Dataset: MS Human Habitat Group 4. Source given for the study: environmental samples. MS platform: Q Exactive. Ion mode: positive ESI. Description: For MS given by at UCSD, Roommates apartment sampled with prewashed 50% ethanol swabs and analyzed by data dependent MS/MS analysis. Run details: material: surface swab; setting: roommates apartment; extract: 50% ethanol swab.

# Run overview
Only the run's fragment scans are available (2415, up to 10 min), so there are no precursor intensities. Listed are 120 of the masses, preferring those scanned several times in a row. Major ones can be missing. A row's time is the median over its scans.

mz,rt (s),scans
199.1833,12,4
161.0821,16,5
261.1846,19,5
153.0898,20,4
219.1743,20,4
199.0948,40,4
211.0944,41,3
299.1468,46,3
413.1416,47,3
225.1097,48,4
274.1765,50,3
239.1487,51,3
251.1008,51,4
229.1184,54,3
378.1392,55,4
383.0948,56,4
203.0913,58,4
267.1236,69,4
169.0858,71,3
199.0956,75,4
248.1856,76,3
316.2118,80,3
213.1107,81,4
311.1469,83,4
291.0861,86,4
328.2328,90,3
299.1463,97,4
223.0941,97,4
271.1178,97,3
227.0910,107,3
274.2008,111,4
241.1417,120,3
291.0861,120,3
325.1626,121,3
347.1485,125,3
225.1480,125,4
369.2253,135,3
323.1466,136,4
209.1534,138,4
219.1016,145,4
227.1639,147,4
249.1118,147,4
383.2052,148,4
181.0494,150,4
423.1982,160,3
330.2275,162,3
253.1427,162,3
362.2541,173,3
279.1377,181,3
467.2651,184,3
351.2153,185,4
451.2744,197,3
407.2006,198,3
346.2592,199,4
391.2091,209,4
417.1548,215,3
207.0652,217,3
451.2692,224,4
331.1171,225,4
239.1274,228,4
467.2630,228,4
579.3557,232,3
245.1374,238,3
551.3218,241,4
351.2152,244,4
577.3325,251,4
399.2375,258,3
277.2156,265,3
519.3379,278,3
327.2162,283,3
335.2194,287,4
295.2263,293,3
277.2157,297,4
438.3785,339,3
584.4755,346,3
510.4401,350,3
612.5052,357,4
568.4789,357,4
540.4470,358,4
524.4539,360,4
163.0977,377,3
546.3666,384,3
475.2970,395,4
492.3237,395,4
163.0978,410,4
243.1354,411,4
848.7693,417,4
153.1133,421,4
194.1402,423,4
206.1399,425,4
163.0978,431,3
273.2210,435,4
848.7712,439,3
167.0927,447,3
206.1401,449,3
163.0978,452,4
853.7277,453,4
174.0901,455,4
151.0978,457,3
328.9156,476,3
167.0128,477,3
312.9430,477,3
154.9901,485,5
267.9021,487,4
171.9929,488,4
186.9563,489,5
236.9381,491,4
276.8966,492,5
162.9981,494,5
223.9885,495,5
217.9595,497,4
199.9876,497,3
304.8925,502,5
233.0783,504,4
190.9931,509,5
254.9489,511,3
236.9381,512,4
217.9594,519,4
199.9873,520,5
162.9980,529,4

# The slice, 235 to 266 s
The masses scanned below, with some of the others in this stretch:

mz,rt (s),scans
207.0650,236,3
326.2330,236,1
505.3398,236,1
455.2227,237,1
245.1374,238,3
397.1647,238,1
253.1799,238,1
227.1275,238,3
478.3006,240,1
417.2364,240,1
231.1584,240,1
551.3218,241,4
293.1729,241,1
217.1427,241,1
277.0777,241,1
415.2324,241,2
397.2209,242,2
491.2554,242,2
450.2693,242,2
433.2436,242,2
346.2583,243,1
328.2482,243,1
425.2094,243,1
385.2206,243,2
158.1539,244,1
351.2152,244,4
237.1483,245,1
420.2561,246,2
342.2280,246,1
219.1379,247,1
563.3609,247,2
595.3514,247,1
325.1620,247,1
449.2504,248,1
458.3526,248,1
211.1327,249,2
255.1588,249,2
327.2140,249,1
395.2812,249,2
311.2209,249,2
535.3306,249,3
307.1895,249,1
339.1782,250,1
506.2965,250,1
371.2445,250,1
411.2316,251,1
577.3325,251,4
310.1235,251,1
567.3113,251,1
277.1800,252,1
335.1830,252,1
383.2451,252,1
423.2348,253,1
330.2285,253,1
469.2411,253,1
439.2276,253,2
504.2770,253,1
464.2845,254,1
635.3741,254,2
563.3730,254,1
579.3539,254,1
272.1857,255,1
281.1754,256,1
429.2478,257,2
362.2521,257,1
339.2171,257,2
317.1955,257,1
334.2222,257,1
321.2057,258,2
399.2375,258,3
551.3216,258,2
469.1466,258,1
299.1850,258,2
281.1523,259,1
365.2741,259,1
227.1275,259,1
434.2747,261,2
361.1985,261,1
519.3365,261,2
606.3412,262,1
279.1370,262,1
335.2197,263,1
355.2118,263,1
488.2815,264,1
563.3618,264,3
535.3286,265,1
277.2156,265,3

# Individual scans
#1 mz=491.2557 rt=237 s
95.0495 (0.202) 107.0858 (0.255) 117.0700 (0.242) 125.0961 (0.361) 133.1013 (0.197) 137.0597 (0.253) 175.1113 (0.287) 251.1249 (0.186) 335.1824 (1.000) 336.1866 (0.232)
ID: By mass alone: 133.1013 C10H13+, 117.0700 C9H9+, 107.0858 C8H11+, 95.0495 C6H7O+.

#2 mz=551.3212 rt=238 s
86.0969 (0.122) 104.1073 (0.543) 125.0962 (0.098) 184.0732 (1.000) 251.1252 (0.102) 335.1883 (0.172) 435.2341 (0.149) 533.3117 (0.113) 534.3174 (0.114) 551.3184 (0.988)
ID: Neutral losses: H2O to 533.3117. By mass alone: 104.1073 C5H14NO+, 86.0969 C5H12N+.

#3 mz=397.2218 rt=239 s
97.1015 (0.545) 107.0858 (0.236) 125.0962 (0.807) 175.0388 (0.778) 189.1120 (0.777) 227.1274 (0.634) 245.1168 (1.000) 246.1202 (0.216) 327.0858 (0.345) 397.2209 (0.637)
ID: Best ion formula, uncertain: C21H33O7+. This ion alone may not settle the call. Confidence 0.90.

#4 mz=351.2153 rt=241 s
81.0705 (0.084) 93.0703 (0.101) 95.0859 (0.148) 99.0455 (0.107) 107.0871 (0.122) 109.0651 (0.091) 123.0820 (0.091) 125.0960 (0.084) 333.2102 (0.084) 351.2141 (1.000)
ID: By mass alone: 109.0651 C7H9O+, 95.0859 C7H11+, 93.0703 C7H9+, 81.0705 C6H9+.

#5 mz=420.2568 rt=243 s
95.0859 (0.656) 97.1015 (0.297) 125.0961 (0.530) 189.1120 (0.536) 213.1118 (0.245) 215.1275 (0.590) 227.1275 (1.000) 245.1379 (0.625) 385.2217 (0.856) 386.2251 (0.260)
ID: Best ion formula, uncertain: C20H38NO8+.

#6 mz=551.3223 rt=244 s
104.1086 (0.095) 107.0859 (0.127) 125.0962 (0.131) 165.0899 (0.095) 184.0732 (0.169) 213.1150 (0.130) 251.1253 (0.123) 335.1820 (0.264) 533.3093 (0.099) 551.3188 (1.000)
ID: By mass alone: 107.0859 C8H11+.

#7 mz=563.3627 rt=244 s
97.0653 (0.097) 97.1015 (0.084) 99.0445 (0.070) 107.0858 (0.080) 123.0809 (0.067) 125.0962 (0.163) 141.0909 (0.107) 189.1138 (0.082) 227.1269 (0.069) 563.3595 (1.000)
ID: By mass alone: 141.0909 C8H13O2+, 107.0858 C8H11+, 99.0445 C5H7O2+, 97.1015 C7H13+, 97.0653 C6H9O+.

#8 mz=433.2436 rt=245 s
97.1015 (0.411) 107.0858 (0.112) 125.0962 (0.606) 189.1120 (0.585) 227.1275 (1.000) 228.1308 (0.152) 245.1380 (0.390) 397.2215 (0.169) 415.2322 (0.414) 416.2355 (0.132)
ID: Reads as magnesium adduct ion (MgC18H39N3O5S+). Confidence 0.54.

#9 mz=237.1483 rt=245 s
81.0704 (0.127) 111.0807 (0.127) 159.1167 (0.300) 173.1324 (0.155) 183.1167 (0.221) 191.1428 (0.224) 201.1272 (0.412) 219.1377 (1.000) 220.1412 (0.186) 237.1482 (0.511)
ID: The ion is C14H21O3+. Confidence 1.00.

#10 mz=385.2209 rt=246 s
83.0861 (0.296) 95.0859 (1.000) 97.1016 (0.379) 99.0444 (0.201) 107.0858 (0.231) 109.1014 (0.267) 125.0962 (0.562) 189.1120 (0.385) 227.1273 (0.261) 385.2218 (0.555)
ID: Best ion formula, uncertain: C20H33O7+. This ion alone may not settle the call. Confidence 0.75.

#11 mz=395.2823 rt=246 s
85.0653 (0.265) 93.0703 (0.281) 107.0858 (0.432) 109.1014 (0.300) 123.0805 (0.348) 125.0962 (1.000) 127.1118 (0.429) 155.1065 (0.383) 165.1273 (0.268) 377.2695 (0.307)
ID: By mass alone: 155.1065 C9H15O2+, 127.1118 C8H15O+, 109.1014 C8H13+, 107.0858 C8H11+, 93.0703 C7H9+. Formula candidates: C20H43O5S+, score 0.18.

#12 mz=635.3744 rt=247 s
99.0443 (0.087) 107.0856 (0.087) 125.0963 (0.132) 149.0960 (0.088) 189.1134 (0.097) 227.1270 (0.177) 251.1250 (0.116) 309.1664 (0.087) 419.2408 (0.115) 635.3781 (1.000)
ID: By mass alone: 149.0960 C10H13O+, 107.0856 C8H11+, 99.0443 C5H7O2+.

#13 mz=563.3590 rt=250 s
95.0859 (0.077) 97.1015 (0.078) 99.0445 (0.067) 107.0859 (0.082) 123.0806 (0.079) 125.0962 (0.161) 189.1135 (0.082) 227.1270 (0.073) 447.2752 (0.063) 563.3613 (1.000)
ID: By mass alone: 107.0859 C8H11+, 99.0445 C5H7O2+, 97.1015 C7H13+, 95.0859 C7H11+. Formula candidates: C33H47N4O4+, score 0.15.

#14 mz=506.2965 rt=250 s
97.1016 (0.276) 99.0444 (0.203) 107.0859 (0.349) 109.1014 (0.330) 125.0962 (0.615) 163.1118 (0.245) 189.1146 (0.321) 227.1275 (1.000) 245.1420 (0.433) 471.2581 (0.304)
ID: Best ion formula, uncertain: C24H44NO10+. Confidence 0.56.

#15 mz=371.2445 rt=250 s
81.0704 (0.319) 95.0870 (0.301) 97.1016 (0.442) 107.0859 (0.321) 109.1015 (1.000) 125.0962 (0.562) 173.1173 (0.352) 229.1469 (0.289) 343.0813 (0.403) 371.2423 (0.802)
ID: By mass alone: 173.1173 C9H17O3+, 109.1015 C8H13+, 107.0859 C8H11+, 97.1016 C7H13+, 81.0704 C6H9+.

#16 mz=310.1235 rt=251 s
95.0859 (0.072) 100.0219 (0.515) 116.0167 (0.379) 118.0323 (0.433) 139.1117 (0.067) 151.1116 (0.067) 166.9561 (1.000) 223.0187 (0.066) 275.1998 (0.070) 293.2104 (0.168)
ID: By mass alone: 151.1116 C10H15O+, 139.1117 C9H15O+, 95.0859 C7H11+.

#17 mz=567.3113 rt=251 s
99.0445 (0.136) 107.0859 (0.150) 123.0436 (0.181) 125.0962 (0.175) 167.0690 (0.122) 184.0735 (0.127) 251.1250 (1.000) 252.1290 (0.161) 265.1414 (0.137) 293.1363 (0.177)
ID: Best ion formula, uncertain: C28H48NaO10+. The call may need more than this one scan. Confidence 0.61.

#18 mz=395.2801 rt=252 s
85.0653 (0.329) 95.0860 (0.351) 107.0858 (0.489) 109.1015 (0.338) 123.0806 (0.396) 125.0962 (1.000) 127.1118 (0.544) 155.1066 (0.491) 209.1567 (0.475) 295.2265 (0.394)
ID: By mass alone: 155.1066 C9H15O2+, 127.1118 C8H15O+, 109.1015 C8H13+, 107.0858 C8H11+, 95.0860 C7H11+. Formula candidates: C23H39O5+, score 0.76. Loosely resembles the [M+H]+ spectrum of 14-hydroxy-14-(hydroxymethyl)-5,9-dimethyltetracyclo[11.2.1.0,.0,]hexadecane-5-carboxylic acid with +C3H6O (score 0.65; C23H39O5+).

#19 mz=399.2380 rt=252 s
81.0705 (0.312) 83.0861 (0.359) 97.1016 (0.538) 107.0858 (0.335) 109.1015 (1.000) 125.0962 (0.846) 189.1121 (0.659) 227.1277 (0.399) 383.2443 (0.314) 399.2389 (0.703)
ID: Ion C21H35O7+, likely [M+H]+ of C21H34O7; structure open. Confidence 0.70.

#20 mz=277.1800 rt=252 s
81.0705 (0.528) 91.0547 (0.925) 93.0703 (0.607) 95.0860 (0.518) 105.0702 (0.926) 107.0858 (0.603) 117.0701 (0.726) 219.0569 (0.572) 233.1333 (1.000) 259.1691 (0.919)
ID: Neutral losses: H2O to 259.1691. By mass alone: 117.0701 C9H9+, 107.0858 C8H11+, 105.0702 C8H9+, 93.0703 C7H9+, 91.0547 C7H7+.

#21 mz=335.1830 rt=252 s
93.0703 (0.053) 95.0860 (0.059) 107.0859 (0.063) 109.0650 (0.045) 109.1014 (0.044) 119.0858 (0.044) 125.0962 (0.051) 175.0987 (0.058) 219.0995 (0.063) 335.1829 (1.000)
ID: Ion C17H28NaO5+, likely [M+Na]+ of C17H28O5; structure open. This scan alone may not settle the call. Confidence 0.75.

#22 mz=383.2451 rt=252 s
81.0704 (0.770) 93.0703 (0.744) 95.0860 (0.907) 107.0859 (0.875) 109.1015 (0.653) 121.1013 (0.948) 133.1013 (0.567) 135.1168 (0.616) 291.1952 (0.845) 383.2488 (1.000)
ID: By mass alone: 109.1015 C8H13+, 107.0859 C8H11+, 95.0860 C7H11+, 93.0703 C7H9+, 81.0704 C6H9+. Formula candidates: C22H31N4O2+, score 0.47.

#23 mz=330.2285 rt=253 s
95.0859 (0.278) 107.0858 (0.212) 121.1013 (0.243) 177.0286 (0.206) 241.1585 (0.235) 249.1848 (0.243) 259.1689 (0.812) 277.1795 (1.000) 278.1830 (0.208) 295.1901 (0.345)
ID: Elutes with scan 21, and together they fit one molecule, C17H28O5, as [M+Na]+ there and [M+NH4]+ here. That would make the ion C17H32NO5+.

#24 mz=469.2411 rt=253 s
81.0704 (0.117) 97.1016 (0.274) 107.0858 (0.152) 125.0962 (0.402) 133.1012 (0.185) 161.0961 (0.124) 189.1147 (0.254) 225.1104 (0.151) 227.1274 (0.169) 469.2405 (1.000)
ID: Ion C22H38NaO9+, likely [M+Na]+ of C22H38O9; structure open. This scan alone may not settle the call. Confidence 0.84.

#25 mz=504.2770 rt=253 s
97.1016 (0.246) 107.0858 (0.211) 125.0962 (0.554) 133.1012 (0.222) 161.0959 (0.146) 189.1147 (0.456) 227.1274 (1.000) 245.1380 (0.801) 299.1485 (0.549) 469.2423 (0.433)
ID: By mass alone: 133.1012 C10H13+, 107.0858 C8H11+, 97.1016 C7H13+.

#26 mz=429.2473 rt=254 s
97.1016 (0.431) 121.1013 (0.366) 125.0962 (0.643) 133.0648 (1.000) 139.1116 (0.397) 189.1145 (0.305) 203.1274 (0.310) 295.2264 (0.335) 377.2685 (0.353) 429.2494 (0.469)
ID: The ion is C22H37O8+. This scan alone may not settle the call. Confidence 0.96.

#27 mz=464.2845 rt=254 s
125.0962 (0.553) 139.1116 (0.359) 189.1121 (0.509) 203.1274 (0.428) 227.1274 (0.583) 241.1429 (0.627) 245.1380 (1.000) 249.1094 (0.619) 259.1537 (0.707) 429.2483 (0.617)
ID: Appears at about the same time as scan 24, and the two masses fit one molecule, C22H38O9, as [M+Na]+ there and [M+NH4]+ here. The ion is then C22H42NO9+.

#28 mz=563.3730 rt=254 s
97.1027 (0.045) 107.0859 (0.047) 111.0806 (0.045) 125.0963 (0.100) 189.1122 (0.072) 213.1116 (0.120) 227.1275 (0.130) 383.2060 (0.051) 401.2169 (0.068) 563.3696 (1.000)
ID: By mass alone: 111.0806 C7H11O+, 107.0859 C8H11+. Formula candidates: C36H51O5+, score 0.60.

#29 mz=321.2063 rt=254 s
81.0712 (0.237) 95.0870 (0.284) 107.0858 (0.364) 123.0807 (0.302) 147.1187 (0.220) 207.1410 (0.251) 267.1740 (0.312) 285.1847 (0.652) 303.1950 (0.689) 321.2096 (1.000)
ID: Neutral losses: H2O to 303.1950, 2 H2O to 285.1847, 3 H2O to 267.1740. By mass alone: 107.0858 C8H11+. Formula candidates: C19H29O4+, score 0.89. The first would be C19H28O4 as [M+H]+.

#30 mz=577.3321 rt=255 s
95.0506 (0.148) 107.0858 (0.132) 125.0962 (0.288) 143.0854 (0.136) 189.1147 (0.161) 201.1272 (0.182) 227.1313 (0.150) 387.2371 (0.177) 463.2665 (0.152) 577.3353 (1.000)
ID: By mass alone: 143.0854 C11H11+, 107.0858 C8H11+.

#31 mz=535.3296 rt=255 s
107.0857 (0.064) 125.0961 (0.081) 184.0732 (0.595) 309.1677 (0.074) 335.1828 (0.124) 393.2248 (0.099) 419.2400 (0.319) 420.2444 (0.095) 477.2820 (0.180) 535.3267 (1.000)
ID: By mass alone: 107.0857 C8H11+.

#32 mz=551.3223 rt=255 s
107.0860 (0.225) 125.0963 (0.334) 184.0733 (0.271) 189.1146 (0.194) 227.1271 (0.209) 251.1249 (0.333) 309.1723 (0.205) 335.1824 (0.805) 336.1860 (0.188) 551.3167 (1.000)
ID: By mass alone: 107.0860 C8H11+.

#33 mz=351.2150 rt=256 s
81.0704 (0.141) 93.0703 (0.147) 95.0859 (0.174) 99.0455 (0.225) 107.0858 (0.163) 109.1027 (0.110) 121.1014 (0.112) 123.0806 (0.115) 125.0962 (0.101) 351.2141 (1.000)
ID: By mass alone: 107.0858 C8H11+, 95.0859 C7H11+, 93.0703 C7H9+, 81.0704 C6H9+.

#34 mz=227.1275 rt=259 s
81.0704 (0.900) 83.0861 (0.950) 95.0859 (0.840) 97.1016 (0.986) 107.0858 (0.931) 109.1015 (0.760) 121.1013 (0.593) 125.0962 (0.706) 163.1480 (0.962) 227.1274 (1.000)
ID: Neutral losses: C5H8O4 to 95.0859, C6H10O4 to 81.0704. Ion C12H19O4+, likely [M+H]+ of C12H18O4; structure open. Confidence 0.80.
Possible structures for C12H18O4 [M+H]+ (probability): C#CCOC(=O)CCCCCCCC(=O)O (in silico), p=9% | bis(prop-2-enyl) hexanedioate, C=CCOC(=O)CCCCC(=O)OCC=C, p=7% | other, p=84%

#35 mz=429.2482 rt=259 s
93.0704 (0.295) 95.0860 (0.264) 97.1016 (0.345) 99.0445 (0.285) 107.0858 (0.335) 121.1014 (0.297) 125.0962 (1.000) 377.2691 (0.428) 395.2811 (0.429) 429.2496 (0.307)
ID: The ion is C22H37O8+. This scan alone may not settle the call. Confidence 0.96.

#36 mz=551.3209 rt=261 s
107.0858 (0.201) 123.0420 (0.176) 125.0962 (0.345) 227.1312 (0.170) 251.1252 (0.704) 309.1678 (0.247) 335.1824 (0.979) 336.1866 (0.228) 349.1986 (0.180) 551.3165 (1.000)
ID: By mass alone: 107.0858 C8H11+.

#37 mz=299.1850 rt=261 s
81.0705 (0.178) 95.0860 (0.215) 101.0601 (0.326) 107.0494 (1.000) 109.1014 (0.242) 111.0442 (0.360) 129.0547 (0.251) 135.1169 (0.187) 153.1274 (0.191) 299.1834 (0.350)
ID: Neutral losses: C6H10O4 to 153.1274. Best ion formula, uncertain: C16H27O5+. This scan alone may not settle the call. Confidence 0.74.

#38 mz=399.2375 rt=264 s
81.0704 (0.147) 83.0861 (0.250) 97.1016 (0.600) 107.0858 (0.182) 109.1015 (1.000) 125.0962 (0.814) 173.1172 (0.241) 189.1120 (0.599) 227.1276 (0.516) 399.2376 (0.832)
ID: Ion C21H35O7+, likely [M+H]+ of C21H34O7; structure open. Confidence 0.73.

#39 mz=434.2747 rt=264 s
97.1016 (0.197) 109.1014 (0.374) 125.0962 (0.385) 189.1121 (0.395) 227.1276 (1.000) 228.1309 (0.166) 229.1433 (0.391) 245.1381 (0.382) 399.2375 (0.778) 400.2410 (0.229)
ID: Neutral losses: H2O + NH3 to 399.2375. Ion C21H40NO8+, likely [M+NH4]+ of C21H36O8; structure open. Confidence 0.99.

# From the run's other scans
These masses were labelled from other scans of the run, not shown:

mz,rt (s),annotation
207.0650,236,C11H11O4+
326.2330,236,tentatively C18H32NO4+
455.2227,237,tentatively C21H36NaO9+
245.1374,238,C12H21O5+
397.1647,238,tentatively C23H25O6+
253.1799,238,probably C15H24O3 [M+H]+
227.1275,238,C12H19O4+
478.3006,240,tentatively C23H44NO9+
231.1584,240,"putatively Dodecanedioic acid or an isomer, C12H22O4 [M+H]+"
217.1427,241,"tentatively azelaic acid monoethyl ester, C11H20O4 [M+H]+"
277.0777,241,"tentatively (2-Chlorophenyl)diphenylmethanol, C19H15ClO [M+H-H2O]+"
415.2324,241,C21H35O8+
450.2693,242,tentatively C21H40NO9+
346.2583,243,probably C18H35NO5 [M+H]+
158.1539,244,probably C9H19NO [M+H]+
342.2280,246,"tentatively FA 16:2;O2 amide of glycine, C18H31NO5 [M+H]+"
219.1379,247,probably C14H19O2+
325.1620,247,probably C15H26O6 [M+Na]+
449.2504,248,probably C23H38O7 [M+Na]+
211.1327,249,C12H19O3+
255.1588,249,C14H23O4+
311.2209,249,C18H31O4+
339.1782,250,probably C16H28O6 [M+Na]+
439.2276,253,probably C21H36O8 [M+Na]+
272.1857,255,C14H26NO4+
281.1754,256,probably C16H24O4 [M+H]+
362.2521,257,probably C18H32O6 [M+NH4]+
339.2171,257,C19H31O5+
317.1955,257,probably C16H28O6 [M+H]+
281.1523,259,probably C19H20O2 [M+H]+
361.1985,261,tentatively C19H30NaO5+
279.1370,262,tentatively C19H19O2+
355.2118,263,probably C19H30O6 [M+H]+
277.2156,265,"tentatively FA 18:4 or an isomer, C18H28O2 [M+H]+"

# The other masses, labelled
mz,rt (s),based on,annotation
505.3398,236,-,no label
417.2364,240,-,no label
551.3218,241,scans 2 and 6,no label
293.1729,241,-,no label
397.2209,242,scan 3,tentatively C21H33O7+
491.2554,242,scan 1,no label
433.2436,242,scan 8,probably a magnesium adduct ion
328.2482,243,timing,probably [M+H-H2O]+ of the molecule that gives 346.2583 (C18H35NO5)
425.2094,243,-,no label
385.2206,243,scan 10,tentatively C20H33O7+
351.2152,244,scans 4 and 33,no label
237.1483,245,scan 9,C14H21O3+
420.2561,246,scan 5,tentatively C20H38NO8+
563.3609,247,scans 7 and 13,no label
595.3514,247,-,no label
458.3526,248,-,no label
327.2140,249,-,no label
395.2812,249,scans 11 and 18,no label
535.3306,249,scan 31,no label
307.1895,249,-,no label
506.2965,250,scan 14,tentatively C24H44NO10+
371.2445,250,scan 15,no label
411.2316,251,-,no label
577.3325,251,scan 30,no label
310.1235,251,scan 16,no label
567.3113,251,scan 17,tentatively C28H48NaO10+
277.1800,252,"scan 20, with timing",probably [M+H-2H2O]+ of the molecule that gives 330.2285 (C17H28O5)
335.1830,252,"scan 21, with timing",probably [M+Na]+ of the molecule that gives 330.2285 (C17H28O5)
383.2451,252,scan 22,no label
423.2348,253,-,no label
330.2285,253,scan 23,probably C17H28O5 [M+NH4]+
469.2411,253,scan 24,probably C22H38O9 [M+Na]+
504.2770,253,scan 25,no label
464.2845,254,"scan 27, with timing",probably [M+NH4]+ of the molecule that gives 469.2411 (C22H38O9)
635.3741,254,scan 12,no label
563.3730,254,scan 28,no label
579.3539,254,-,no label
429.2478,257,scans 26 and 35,probably C22H37O8+
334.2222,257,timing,probably [M+NH4]+ of the molecule that gives 317.1955 (C16H28O6)
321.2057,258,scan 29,no label
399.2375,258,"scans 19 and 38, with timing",probably [M+H-H2O]+ of the molecule that gives 434.2747 (C21H36O8)
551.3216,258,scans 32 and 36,no label
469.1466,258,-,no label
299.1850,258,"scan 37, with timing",probably [M+H-H2O]+ of the molecule that gives 317.1955 (C16H28O6)
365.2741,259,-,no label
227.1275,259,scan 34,probably C12H18O4 [M+H]+
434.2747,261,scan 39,probably C21H36O8 [M+NH4]+
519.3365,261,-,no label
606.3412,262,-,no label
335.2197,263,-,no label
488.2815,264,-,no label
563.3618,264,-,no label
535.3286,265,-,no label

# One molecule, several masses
- At 243 s, 2 masses probably come from one molecule, C18H35NO5: 346.2583 [M+H]+ and 328.2482 [M+H-H2O]+.
- At 253 s, 3 masses probably come from one molecule, C17H28O5: 330.2285 [M+NH4]+, 335.1830 [M+Na]+ and 277.1800 [M+H-2H2O]+.
- At 253 s, 2 masses probably come from one molecule, C22H38O9: 469.2411 [M+Na]+ and 464.2845 [M+NH4]+.
- At 257 s, 3 masses probably come from one molecule, C16H28O6: 317.1955 [M+H]+, 334.2222 [M+NH4]+ and 299.1850 [M+H-H2O]+.
- At 261 s, 2 masses probably come from one molecule, C21H36O8: 434.2747 [M+NH4]+ and 399.2375 [M+H-H2O]+.